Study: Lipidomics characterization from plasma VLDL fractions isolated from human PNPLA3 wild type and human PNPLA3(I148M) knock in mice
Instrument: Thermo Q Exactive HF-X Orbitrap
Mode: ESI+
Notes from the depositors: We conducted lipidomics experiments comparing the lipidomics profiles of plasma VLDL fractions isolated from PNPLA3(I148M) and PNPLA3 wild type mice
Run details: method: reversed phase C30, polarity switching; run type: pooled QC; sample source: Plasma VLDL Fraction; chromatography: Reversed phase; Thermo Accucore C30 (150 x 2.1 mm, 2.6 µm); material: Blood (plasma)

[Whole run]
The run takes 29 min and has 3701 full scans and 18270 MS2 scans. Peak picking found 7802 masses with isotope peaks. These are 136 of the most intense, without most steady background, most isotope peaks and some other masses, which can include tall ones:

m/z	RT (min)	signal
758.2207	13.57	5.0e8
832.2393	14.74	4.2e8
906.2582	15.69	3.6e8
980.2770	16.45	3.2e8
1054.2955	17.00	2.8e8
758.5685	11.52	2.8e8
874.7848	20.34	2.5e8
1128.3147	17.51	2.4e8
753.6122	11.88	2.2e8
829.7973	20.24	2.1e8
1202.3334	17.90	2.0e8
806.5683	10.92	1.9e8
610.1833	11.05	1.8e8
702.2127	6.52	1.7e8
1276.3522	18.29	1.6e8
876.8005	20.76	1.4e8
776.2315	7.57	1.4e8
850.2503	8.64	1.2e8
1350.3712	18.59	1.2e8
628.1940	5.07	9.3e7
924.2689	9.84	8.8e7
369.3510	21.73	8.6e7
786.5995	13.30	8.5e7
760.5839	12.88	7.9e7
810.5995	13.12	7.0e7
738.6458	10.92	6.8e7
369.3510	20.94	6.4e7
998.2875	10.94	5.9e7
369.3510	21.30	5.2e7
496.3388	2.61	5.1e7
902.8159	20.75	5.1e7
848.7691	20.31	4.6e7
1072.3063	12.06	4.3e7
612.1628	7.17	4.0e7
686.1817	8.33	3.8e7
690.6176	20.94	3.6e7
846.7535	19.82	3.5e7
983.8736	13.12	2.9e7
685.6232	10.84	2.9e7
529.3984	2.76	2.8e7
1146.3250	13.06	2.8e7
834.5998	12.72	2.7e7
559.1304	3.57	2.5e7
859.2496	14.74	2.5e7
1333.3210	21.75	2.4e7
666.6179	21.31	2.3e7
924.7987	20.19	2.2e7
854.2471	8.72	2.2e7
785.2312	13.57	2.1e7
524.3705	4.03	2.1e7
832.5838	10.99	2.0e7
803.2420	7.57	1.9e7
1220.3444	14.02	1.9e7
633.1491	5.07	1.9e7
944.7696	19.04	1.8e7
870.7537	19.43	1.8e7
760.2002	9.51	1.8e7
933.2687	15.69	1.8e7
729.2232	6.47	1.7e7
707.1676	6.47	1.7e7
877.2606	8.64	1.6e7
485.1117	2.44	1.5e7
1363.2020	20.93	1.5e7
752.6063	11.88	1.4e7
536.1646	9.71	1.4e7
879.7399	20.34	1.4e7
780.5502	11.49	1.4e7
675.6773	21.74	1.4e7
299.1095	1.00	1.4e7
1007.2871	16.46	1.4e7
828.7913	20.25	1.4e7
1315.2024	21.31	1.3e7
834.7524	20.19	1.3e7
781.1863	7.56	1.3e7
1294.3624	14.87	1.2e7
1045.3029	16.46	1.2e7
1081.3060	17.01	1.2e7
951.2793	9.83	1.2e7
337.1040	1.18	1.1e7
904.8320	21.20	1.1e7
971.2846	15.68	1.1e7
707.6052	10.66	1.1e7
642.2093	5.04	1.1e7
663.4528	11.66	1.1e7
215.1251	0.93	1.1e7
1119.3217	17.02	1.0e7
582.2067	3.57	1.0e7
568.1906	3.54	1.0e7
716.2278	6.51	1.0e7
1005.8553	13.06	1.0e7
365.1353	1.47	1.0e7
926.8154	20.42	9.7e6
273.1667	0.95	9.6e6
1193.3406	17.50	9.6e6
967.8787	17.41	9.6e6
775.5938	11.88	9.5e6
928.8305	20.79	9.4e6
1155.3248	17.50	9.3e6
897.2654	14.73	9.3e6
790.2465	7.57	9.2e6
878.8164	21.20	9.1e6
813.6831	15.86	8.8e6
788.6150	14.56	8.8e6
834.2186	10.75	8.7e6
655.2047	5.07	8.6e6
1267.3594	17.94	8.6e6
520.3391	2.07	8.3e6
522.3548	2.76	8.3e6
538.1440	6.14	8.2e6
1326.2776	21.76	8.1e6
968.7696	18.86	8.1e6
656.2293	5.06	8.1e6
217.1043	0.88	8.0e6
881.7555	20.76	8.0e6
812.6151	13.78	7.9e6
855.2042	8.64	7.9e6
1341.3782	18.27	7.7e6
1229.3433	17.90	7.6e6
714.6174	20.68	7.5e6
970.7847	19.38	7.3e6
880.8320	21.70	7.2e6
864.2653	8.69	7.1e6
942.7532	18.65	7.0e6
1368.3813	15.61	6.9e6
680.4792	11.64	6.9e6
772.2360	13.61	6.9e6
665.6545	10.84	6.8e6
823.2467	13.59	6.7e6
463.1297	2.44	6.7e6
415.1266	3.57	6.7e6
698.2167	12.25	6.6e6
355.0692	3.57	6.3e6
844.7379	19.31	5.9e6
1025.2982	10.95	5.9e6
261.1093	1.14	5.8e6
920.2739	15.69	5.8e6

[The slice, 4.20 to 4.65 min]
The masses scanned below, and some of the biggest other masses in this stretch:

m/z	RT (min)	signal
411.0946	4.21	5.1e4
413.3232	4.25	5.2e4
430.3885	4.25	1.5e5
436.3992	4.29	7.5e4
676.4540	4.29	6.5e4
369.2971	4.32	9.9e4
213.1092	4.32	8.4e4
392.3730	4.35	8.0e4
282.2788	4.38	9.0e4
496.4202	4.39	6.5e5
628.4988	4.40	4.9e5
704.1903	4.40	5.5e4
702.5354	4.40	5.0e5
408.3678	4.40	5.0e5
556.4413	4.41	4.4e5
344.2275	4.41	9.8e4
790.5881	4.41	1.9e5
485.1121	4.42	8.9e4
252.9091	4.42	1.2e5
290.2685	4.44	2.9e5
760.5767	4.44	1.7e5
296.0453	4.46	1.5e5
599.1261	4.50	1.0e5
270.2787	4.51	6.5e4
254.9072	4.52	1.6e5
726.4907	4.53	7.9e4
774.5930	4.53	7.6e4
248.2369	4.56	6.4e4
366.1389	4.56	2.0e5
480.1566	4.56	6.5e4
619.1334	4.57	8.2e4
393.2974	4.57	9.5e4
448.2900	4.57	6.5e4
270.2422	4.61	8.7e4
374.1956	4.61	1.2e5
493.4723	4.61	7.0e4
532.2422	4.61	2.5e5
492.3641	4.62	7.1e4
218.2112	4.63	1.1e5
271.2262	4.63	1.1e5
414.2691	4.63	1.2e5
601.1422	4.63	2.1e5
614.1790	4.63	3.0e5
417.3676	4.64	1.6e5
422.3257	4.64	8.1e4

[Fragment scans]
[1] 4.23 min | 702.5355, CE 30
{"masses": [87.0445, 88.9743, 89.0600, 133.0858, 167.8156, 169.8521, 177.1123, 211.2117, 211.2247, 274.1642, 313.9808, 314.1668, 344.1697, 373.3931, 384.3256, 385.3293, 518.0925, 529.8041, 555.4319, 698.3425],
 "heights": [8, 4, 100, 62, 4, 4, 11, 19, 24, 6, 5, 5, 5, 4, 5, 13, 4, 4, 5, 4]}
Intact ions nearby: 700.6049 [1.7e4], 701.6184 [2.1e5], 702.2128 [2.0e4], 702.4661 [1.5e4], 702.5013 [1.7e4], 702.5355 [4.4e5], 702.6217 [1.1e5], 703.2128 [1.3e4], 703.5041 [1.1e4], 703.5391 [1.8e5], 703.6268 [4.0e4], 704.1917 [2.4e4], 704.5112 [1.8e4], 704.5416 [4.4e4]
C35H76NO12+; most likely C35H72O12 as [M+NH4]+. No structure assigned. Likely class: Organooxygen compounds.
Peaks:
- 384.3256 C26H42NO+
- 344.1697 C16H26NO7+
- 274.1642 C13H24NO5+
- 177.1123 C8H17O4+
- 133.0858 C6H13O3+
- 89.0600 C4H9O2+
- 87.0445 C4H7O2+
Candidates for C35H72O12 [M+NH4]+, with the chance of each:
- CCCCCCCCCCCCCOCCOCCOCCOCCOCCOCCOCCOCCOCCOCCOCCO, p=0.29
- CC(C)CCCCCCCCCCOCCOCCOCCOCCOCCOCCOCCOCCOCCOCCOCCO, p=0.03
- something else, p=0.68

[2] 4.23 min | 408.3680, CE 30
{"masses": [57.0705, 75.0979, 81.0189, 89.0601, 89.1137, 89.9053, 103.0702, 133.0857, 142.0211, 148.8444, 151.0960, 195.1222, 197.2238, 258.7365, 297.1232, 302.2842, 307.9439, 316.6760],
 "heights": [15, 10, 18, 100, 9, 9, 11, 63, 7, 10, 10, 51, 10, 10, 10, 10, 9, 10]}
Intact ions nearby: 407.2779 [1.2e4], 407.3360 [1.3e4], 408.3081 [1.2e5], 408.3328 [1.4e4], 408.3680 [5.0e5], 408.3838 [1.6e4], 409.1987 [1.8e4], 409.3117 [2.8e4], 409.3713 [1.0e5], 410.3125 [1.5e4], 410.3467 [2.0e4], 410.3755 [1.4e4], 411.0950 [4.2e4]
Tentatively 2-[2-[2-(2-tetradecoxyethoxy)ethoxy]ethoxy]ethanol, CCCCCCCCCCCCCCOCCOCCOCCOCCO or a related isomer (C22H46O5, [M+NH4]+). Likely class: Organooxygen compounds. This scan alone may not settle the call.
Peaks:
- 195.1222 C8H19O5+
- 151.0960 C6H15O4+
- 57.0705 C4H9+

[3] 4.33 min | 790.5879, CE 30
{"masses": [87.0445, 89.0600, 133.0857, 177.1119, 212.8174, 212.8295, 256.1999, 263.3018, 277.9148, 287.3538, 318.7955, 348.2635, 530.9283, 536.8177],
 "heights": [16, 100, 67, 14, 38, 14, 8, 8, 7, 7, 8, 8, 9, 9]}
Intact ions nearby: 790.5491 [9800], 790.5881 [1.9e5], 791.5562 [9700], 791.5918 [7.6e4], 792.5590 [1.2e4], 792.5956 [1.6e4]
Tentative composition C39H84NO14+. This spectrum alone may not be enough to confirm it.
Peaks:
- 177.1119 C8H17O4+
- 133.0857 C6H13O3+
- 89.0600 C4H9O2+
- 87.0445 C4H7O2+
Candidates for C39H80O14 [M+NH4]+, with the chance of each:
- CCCCCCCCCCCCCOCCOCCOCCOCCOCCOCCOCCOCCOCCOCCOCCOCCOCCO, p=0.19
- CC(C)CCCCCCCCCCOCCOCCOCCOCCOCCOCCOCCOCCOCCOCCOCCOCCOCCO, p=0.03
- something else, p=0.78

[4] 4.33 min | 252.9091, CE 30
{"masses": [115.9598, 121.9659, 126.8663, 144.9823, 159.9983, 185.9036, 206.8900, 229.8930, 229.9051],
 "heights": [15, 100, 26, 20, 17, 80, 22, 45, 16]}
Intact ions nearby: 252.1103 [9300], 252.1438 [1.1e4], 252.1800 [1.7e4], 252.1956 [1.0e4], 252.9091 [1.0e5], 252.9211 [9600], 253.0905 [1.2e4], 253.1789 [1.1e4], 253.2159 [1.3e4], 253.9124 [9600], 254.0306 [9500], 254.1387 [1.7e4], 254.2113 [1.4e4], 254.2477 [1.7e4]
Reads as inorganic or metal-containing ion.

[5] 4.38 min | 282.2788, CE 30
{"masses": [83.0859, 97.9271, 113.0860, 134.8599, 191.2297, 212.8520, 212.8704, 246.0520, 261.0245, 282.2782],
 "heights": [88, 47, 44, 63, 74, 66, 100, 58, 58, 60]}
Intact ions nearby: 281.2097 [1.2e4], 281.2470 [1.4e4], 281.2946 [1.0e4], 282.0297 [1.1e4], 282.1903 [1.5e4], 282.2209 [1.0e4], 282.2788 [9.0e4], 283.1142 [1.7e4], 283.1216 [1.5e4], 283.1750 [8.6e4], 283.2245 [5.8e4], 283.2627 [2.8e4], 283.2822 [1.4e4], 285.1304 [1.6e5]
Tentative composition C18H36NO+. Much of the strong signal is not assigned to this ion.

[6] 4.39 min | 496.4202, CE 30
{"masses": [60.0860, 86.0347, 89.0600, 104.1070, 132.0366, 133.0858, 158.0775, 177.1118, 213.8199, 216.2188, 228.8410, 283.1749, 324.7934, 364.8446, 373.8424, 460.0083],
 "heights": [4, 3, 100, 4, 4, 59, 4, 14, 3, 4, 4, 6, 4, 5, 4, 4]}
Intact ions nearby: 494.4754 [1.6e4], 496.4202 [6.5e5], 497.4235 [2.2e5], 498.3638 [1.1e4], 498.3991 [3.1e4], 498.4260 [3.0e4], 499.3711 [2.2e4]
C26H58NO7+; most likely C26H54O7 as [M+NH4]+. No structure assigned.
Peaks:
- 283.1749 C12H27O7+

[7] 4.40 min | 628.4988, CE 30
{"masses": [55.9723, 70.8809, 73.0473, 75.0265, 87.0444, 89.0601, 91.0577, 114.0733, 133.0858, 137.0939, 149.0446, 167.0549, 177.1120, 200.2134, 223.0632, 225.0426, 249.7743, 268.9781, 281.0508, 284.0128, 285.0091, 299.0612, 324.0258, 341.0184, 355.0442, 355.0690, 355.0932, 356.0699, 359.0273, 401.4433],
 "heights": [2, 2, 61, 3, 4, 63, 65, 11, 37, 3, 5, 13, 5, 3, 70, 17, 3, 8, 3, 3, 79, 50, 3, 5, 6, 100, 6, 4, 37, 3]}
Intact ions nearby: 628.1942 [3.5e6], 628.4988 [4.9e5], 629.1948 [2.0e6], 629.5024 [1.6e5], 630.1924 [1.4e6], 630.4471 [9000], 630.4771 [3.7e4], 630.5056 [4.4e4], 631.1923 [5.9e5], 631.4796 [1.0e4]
Reads as siloxane background ion. The spectrum may be mixed.

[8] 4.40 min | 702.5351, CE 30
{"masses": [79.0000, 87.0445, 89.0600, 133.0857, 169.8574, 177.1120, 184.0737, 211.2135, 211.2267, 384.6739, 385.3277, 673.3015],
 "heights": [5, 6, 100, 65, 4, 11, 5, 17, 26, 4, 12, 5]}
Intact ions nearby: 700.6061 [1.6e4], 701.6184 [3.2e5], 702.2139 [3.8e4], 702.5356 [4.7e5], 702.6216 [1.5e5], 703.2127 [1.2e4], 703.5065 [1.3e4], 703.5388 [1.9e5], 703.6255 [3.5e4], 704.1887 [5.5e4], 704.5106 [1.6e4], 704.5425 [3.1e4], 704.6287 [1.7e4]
Tentatively CCCCCCCCCCCCCOCCOCCOCCOCCOCCOCCOCCOCCOCCOCCOCCO or a related isomer (C35H72O12, [M+NH4]+). Likely class: Organooxygen compounds.
Peaks:
- 177.1120 C8H17O4+
- 133.0857 C6H13O3+
- 89.0600 C4H9O2+
- 87.0445 C4H7O2+
Candidates for C35H72O12 [M+NH4]+, with the chance of each:
- CCCCCCCCCCCCCOCCOCCOCCOCCOCCOCCOCCOCCOCCOCCOCCO, p=0.26
- CC(C)CCCCCCCCCCOCCOCCOCCOCCOCCOCCOCCOCCOCCOCCOCCO, p=0.04
- something else, p=0.70

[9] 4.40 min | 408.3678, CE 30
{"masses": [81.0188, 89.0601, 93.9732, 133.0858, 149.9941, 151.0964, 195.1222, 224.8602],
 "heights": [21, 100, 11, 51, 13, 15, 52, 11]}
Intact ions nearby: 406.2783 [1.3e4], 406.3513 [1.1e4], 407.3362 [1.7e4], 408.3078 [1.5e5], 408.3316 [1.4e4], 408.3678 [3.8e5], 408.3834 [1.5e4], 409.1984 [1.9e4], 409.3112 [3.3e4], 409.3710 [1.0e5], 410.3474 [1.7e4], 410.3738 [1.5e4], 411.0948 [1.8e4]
Tentatively 2-[2-[2-(2-tetradecoxyethoxy)ethoxy]ethoxy]ethanol, CCCCCCCCCCCCCCOCCOCCOCCOCCO or a related isomer (C22H46O5, [M+NH4]+). Likely class: Organooxygen compounds.
Peaks:
- 195.1222 C8H19O5+
- 151.0964 C6H15O4+
Candidates for C22H46O5 [M+NH4]+, with the chance of each:
- 2-[2-[2-(2-tetradecoxyethoxy)ethoxy]ethoxy]ethanol, CCCCCCCCCCCCCCOCCOCCOCCOCCO, p=0.37
- something else, p=0.63

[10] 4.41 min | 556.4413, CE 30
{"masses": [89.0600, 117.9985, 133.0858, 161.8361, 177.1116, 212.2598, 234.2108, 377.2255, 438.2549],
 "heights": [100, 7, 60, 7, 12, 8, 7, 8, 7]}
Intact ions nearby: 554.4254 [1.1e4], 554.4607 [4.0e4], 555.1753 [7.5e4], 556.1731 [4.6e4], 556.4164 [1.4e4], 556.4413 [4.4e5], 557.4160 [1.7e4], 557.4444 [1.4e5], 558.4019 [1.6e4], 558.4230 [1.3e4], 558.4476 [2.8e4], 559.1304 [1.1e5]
Tentatively Octaethylene glycol monododecyl ether, CCCCCCCCCCCCOCCOCCOCCOCCOCCOCCOCCOCCO or a related isomer (C28H58O9, [M+NH4]+). Likely class: Organooxygen compounds.
Peaks:
- 177.1116 C8H17O4+
- 133.0858 C6H13O3+
- 89.0600 C4H9O2+
Candidates for C28H58O9 [M+NH4]+, with the chance of each:
- Octaethylene glycol monododecyl ether, CCCCCCCCCCCCOCCOCCOCCOCCOCCOCCOCCOCCO, p=0.44
- something else, p=0.56

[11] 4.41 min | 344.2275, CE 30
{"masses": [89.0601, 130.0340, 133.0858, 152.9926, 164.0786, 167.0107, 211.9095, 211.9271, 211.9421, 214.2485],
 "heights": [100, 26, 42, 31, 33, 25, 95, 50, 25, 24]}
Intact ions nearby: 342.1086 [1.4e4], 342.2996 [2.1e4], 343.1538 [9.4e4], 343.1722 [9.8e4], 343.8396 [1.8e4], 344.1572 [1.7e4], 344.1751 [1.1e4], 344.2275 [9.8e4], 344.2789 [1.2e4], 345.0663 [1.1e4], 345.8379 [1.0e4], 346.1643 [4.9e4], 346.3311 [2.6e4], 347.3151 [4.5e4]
[M+NH4]+ of C14H30O8; best candidate, uncertain: heptaethylene glycol, OCCOCCOCCOCCOCCOCCOCCO. Much of the strong signal is not assigned to this ion.

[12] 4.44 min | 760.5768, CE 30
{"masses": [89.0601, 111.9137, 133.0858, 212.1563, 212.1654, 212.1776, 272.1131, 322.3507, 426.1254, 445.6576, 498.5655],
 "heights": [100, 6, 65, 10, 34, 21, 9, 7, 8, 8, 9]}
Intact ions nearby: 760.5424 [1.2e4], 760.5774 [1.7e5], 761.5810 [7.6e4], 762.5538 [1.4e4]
Tentative composition C38H82NO13+.
Peaks:
- 272.1131 C12H18NO6+
- 212.1654 C12H22NO2+
- 133.0858 C6H13O3+
- 89.0601 C4H9O2+

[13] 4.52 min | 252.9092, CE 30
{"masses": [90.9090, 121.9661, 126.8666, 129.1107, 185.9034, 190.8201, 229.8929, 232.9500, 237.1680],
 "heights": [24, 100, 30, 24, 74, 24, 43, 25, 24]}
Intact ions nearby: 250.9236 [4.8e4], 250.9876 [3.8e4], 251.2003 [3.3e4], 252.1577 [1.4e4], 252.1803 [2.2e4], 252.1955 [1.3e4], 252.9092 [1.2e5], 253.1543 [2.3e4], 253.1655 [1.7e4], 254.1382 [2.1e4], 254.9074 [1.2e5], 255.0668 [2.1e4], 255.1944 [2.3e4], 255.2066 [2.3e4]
Reads as inorganic or metal-containing ion.

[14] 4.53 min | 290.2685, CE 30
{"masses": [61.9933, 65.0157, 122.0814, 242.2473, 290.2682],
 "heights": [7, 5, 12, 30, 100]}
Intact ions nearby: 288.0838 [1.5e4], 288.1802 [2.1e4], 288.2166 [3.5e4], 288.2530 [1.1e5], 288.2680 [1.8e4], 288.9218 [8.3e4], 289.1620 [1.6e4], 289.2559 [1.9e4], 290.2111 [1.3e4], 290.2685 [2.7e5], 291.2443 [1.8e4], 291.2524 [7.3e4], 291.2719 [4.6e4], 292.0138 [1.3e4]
The ion is C16H36NO3+.
Peaks:
- 290.2682 C16H36NO3+ precursor
- 242.2473 C15H32NO+
- 122.0814 C4H12NO3+

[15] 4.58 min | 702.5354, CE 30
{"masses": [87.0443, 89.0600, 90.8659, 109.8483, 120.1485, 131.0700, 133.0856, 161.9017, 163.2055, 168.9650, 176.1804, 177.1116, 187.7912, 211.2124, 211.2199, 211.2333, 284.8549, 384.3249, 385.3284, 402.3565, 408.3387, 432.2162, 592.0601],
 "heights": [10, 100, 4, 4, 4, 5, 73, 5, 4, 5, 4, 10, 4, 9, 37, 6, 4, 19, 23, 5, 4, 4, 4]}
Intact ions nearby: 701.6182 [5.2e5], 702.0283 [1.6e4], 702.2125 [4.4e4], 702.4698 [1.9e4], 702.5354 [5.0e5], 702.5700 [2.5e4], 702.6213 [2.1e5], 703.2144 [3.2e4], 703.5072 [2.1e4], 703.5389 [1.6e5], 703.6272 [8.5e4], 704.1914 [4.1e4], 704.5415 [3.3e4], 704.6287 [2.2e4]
C35H76NO12+; most likely C35H72O12 as [M+NH4]+. No structure assigned.
Peaks:
- 177.1116 C8H17O4+
- 133.0856 C6H13O3+
- 131.0700 C6H11O3+
- 89.0600 C4H9O2+
- 87.0443 C4H7O2+
Candidates for C35H72O12 [M+NH4]+, with the chance of each:
- CCCCCCCCCCCCCOCCOCCOCCOCCOCCOCCOCCOCCOCCOCCOCCO, p=0.17
- something else, p=0.83

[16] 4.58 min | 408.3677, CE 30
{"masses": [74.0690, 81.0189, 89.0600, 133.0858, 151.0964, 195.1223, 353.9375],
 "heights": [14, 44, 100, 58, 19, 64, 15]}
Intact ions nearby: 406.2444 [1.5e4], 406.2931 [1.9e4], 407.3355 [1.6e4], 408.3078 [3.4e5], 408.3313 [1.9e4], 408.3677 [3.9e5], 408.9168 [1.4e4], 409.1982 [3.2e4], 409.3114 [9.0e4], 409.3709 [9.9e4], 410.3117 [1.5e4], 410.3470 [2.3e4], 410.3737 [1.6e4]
Tentatively 2-[2-[2-(2-tetradecoxyethoxy)ethoxy]ethoxy]ethanol, CCCCCCCCCCCCCCOCCOCCOCCOCCO or a related isomer (C22H46O5, [M+NH4]+). Likely class: Organooxygen compounds.
Peaks:
- 195.1223 C8H19O5+
- 151.0964 C6H15O4+
Candidates for C22H46O5 [M+NH4]+, with the chance of each:
- 2-[2-[2-(2-tetradecoxyethoxy)ethoxy]ethoxy]ethanol, CCCCCCCCCCCCCCOCCOCCOCCOCCO, p=0.37
- something else, p=0.63

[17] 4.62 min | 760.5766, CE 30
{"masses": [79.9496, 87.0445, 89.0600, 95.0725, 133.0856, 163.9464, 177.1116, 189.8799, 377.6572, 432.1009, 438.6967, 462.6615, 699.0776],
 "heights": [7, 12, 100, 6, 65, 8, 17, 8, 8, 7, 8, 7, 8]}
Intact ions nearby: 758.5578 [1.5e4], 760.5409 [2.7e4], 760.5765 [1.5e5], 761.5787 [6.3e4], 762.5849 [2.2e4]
C38H82NO13+; most likely C38H78O13 as [M+NH4]+. No structure assigned. Likely class: Organooxygen compounds.
Peaks:
- 177.1116 C8H17O4+
- 133.0856 C6H13O3+
- 89.0600 C4H9O2+
- 87.0445 C4H7O2+
Candidates for C38H78O13 [M+NH4]+, with the chance of each:
- CCCCCCCCCCCCCCOCCOCCOCCOCCOCCOCCOCCOCCOCCOCCOCCOCCO, p=0.37
- something else, p=0.63

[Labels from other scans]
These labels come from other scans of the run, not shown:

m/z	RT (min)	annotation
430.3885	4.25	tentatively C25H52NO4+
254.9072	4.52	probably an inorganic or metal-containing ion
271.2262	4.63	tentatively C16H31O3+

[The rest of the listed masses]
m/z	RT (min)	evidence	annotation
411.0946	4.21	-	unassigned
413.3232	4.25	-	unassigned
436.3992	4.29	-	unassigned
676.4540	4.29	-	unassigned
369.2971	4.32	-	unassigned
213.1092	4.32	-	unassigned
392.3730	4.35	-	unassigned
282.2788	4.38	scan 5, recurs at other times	tentatively C18H36NO+ (the spectrum may be mixed) (perhaps background, or a peak's tail)
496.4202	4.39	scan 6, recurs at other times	probably C26H54O7 [M+NH4]+ (perhaps background, or a peak's tail)
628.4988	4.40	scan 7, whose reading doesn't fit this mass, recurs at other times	unassigned (perhaps background, or a peak's tail)
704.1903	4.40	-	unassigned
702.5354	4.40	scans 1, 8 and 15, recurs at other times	tentatively CCCCCCCCCCCCCOCCOCCOCCOCCOCCOCCOCCOCCOCCOCCOCCO or an isomer, C35H72O12 [M+NH4]+, usually a lab contaminant (perhaps background, or a peak's tail)
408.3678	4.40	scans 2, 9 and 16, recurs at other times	tentatively 2-[2-[2-(2-tetradecoxyethoxy)ethoxy]ethoxy]ethanol or an isomer, C22H46O5 [M+NH4]+, usually a lab contaminant (perhaps background, or a peak's tail)
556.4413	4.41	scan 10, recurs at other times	tentatively Octaethylene glycol monododecyl ether or an isomer, C28H58O9 [M+NH4]+, usually a lab contaminant (perhaps background, or a peak's tail)
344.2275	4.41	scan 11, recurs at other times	tentatively heptaethylene glycol, C14H30O8 [M+NH4]+ (the spectrum may be mixed), usually a lab contaminant (perhaps background, or a peak's tail)
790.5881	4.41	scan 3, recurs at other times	tentatively C39H84NO14+ (perhaps background, or a peak's tail)
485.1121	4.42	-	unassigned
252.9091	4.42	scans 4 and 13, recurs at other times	probably an inorganic or metal-containing ion (perhaps background, or a peak's tail)
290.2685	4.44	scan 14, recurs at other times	C16H36NO3+ (perhaps background, or a peak's tail)
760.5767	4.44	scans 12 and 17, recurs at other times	probably C38H78O13 [M+NH4]+ (perhaps background, or a peak's tail)
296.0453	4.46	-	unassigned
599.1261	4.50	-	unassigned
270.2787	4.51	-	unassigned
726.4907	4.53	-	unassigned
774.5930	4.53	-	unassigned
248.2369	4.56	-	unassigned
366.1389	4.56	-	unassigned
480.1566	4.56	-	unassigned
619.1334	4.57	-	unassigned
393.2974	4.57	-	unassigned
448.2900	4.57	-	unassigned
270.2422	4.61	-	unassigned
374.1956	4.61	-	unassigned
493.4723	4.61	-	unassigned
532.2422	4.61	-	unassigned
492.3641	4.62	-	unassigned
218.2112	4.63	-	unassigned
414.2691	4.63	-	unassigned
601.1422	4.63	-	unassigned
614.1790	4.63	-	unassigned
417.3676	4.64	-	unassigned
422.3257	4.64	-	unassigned